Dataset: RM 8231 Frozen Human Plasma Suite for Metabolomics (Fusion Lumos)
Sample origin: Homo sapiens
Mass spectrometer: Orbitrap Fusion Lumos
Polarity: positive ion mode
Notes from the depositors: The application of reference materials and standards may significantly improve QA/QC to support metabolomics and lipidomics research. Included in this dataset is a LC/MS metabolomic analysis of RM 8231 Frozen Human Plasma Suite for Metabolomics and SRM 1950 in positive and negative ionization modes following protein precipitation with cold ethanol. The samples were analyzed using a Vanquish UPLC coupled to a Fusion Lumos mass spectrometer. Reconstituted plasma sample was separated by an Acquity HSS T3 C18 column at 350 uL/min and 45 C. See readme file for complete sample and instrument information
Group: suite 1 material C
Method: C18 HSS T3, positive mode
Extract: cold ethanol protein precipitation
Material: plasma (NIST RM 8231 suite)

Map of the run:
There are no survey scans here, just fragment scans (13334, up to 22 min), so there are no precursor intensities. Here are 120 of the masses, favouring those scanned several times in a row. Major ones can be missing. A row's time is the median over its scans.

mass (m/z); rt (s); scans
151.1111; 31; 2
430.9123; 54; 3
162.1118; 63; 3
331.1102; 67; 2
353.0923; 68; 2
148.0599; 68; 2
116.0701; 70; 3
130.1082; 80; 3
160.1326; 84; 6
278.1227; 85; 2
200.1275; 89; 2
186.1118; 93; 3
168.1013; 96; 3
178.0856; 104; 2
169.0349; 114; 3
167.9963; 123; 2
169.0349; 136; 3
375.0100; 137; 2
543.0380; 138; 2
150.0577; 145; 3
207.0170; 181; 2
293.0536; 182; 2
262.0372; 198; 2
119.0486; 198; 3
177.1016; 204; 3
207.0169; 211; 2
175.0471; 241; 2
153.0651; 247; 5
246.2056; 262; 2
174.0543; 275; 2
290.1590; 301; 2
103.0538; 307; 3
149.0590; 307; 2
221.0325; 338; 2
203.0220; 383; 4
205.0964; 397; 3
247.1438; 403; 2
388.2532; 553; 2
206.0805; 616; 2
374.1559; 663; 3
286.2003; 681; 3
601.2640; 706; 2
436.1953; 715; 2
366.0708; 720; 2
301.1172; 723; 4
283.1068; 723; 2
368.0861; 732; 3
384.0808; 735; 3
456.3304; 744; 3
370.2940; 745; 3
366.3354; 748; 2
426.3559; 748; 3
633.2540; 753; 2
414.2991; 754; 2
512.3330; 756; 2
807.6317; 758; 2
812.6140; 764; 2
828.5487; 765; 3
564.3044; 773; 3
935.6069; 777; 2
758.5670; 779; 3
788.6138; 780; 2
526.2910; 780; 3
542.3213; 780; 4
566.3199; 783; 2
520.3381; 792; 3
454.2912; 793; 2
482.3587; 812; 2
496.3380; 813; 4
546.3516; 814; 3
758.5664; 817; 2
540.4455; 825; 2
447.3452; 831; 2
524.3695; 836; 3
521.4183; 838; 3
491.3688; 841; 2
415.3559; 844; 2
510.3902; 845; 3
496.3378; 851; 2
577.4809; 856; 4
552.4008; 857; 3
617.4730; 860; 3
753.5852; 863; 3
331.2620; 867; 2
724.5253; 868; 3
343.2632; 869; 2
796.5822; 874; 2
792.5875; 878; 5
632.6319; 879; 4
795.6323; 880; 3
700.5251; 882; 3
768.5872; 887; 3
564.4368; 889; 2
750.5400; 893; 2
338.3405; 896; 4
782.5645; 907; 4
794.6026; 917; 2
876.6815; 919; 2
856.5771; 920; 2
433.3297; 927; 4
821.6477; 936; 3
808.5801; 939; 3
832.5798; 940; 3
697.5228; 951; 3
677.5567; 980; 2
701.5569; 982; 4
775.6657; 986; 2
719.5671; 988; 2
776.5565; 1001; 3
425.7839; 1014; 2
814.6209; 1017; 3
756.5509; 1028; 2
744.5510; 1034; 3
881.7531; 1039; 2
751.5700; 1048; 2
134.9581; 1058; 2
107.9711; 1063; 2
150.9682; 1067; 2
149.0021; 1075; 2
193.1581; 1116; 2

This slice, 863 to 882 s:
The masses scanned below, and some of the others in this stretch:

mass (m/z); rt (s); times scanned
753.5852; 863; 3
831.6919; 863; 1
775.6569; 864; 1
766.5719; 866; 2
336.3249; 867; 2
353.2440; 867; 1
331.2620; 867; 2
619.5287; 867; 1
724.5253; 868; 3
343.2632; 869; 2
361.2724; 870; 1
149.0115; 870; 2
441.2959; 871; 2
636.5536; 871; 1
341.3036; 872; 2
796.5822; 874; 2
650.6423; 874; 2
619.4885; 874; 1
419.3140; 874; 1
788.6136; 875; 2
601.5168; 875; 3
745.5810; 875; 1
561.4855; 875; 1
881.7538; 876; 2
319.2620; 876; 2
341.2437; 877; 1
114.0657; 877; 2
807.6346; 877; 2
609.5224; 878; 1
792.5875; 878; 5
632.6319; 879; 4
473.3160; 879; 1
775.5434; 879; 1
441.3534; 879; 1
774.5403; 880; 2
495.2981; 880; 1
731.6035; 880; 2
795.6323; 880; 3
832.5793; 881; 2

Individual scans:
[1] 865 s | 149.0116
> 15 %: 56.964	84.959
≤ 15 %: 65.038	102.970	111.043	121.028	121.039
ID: Probably not a sample metabolite as such: calcium adduct ion, CaC3H9O4+. This scan alone may not settle the call.

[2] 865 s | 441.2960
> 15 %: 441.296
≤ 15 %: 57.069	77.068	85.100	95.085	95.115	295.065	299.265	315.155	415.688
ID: Ion C26H42NaO4+, likely [M+Na]+ of C26H42O4; structure open. Likely class: Benzene and substituted derivatives.
Candidates for C26H42O4 [M+Na]+, with the chance of each:
- Diisononyl phthalate, CC(C)CCCCCCOC(=O)c1ccccc1C(=O)OCCCCCCC(C)C (49%)
- bis(2,5-dimethylheptyl) benzene-1,2-dicarboxylate, CCC(C)CCC(C)COC(=O)c1ccccc1C(=O)OCC(C)CCC(C)CC (4%)
- Bis(3,5,5-trimethylhexyl) phthalate, CC(CCOC(=O)c1ccccc1C(=O)OCCC(C)CC(C)(C)C)CC(C)(C)C (4%)
- bis(2-ethylheptyl) benzene-1,2-dicarboxylate, CCCCCC(CC)COC(=O)c1ccccc1C(=O)OCC(CC)CCCCC (4%)
- bis(4-methyloctyl) benzene-1,2-dicarboxylate, CCCCC(C)CCCOC(=O)c1ccccc1C(=O)OCCCC(C)CCCC (4%)
- none of these (35%)

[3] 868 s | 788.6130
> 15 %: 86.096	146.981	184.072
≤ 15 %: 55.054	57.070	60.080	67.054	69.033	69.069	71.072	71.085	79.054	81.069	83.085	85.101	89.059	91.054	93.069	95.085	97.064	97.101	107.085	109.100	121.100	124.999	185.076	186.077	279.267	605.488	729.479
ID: Likely the lipid PC 36:1 (C44H86NO8P, [M+H]+).

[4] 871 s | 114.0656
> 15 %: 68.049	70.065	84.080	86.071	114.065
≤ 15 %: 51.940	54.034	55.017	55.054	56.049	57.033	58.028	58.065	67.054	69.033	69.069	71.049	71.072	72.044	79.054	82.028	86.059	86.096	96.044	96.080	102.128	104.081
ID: Neutral losses: CO to 86.071. Ion C4H8N3O+, likely [M+H]+ of C4H7N3O; structure open.

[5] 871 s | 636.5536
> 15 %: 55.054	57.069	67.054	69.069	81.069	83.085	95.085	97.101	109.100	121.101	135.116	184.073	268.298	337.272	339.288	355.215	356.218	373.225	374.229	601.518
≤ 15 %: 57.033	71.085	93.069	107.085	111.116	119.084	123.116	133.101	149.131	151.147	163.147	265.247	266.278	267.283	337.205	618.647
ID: Fragments are those of a diacylglycerol. Mass fits DG 18:1_18:2, C39H70O5, as [M+NH4]+.

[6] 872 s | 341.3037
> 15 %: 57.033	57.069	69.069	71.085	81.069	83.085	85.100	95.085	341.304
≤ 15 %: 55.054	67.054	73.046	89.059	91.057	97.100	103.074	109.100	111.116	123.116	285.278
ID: Likely the lipid MG 18:0 (C21H42O4, [M+H-H2O]+).

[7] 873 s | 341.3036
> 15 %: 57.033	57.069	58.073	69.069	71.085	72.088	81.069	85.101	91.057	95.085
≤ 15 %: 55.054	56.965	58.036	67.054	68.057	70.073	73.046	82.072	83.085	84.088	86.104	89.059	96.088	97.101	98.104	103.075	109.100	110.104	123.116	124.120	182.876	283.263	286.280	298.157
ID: Likely the lipid MG 18:0 (C21H42O4, [M+H-H2O]+).

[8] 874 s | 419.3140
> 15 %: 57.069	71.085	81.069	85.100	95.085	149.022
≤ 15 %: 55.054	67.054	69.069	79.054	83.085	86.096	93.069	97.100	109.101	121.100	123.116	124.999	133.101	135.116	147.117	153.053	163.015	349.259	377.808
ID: [M+H]+ of C26H42O4; probably Diisononyl phthalate, CC(C)CCCCCCOC(=O)c1ccccc1C(=O)OCCCCCCC(C)C or a near isomer. Likely class: Benzene and substituted derivatives.
Candidates for C26H42O4 [M+H]+, with the chance of each:
- Diisononyl phthalate, CC(C)CCCCCCOC(=O)c1ccccc1C(=O)OCCCCCCC(C)C (40%)
- Dinonyl phthalate, CCCCCCCCCOC(=O)c1ccccc1C(=O)OCCCCCCCCC (5%)
- Bis(3,5,5-trimethylhexyl) phthalate, CC(CCOC(=O)c1ccccc1C(=O)OCCC(C)CC(C)(C)C)CC(C)(C)C (5%)
- Maxacalcitol, C=C1C(=CC=C2CCCC3(C)C2CCC3C(C)OCCC(C)(C)O)CC(O)CC1O (4%)
- none of these (46%)

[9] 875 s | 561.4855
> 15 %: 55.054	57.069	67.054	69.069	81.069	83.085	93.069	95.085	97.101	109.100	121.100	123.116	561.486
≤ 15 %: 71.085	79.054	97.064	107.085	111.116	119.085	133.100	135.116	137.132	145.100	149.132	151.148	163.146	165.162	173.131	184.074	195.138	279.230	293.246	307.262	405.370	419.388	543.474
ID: Ion formula C36H65O4+; adduct and structure open.

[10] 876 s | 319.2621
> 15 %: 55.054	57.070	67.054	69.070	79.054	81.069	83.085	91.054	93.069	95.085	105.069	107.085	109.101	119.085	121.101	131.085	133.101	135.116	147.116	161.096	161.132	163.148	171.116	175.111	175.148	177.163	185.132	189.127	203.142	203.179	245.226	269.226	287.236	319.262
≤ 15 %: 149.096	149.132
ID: A weak lead: FA 20:3;O methyl ester, C21H36O3, [M+H-H2O]+.

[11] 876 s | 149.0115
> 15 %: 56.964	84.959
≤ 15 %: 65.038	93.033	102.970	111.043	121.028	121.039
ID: Probably not a sample metabolite as such: calcium adduct ion, CaC3H9O4+. This scan alone may not settle the call.

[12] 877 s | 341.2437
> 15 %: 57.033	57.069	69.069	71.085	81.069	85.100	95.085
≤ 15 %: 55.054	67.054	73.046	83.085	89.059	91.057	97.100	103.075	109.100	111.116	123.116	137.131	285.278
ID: Ion formula C21H34NaO2+; adduct and structure open. This ion alone may not settle the call.

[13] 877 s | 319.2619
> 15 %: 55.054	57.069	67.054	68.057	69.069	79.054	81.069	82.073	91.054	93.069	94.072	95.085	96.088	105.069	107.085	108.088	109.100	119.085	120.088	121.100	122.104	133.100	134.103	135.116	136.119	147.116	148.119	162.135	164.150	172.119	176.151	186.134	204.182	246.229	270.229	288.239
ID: Ion formula C21H35O2+; adduct and structure open.
Candidates for C21H34O2 [M+H]+, with the chance of each:
- 5alpha-pregnan-20beta-ol-3-one, CC(O)C1CCC2C3CCC4CC(=O)CCC4(C)C3CCC12C (7%)
- Methasterone, CC1CC2(C)C(CCC3C2CCC2(C)C3CCC2(C)O)CC1=O (4%)
- none of these (89%)

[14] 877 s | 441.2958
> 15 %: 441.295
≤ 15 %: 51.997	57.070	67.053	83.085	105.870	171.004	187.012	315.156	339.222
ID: Ion C26H42NaO4+, likely [M+Na]+ of C26H42O4; structure open.

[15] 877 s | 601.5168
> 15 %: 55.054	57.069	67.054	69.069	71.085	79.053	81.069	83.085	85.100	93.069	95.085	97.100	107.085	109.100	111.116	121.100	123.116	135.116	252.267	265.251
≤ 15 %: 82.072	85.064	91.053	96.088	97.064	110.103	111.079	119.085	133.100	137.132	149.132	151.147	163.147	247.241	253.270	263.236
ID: Ion C39H69O4+, likely [M+H-H2O]+ of C39H70O5; structure open.

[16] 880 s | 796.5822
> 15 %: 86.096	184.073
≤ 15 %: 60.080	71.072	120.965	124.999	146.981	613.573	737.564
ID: Ion C45H83NO8P+, likely [M+H]+ of C45H82NO8P; structure open. Likely class: Glycerophospholipids.

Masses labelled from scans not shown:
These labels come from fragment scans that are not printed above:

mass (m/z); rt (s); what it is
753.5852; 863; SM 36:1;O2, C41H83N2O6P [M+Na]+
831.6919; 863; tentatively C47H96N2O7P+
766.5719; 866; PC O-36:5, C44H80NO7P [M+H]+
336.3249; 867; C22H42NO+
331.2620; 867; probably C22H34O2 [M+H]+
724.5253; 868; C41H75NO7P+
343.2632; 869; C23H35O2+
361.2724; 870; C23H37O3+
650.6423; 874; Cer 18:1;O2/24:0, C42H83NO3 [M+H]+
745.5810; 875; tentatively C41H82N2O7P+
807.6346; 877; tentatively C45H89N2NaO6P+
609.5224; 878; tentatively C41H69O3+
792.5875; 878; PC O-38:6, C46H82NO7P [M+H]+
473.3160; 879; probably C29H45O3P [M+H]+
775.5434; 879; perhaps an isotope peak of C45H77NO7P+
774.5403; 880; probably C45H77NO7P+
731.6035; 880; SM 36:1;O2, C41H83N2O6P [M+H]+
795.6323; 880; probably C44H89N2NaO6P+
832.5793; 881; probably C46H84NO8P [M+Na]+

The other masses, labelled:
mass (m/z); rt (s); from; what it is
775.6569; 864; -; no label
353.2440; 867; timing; probably [M+Na]+ of the molecule that gives 331.2620 (C22H34O2)
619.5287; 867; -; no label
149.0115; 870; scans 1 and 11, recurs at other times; probably a calcium adduct ion (perhaps background, or a peak's tail)
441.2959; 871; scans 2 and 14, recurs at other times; probably C26H42O4 [M+Na]+ (perhaps background, or a peak's tail)
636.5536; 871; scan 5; DG 18:1_18:2, C39H70O5 [M+NH4]+
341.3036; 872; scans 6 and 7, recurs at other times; likely MG 18:0, C21H42O4 [M+H-H2O]+ (perhaps background, or a peak's tail)
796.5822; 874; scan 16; probably C45H82NO8P [M+H]+
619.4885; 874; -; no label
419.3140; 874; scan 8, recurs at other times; likely Diisononyl phthalate or an isomer, C26H42O4 [M+H]+, usually a lab contaminant (perhaps background, or a peak's tail)
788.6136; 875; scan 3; likely PC 36:1, C44H86NO8P [M+H]+
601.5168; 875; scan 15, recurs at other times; probably C39H70O5 [M+H-H2O]+ (perhaps background, or a peak's tail)
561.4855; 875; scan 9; C36H65O4+
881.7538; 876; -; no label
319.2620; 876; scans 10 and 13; tentatively FA 20:3;O methyl ester, C21H36O3 [M+H-H2O]+
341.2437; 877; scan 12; probably C21H34NaO2+
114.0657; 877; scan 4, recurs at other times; probably C4H7N3O [M+H]+ (perhaps background, or a peak's tail)
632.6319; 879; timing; probably [M+H-H2O]+ of the molecule that gives 650.6423 (Cer 18:1;O2/24:0)
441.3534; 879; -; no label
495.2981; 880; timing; probably [M+Na]+ of the molecule that gives 473.3160 (C29H45O3P)

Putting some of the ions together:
- At 867 s, 2 masses probably come from one molecule, C22H34O2: 331.2620 [M+H]+ and 353.2440 [M+Na]+.
- At 874 s, 2 masses probably come from one molecule, Cer 18:1;O2/24:0 (C42H83NO3): 650.6423 [M+H]+ and 632.6319 [M+H-H2O]+.
- At 879 s, 2 masses probably come from one molecule, C29H45O3P: 473.3160 [M+H]+ and 495.2981 [M+Na]+.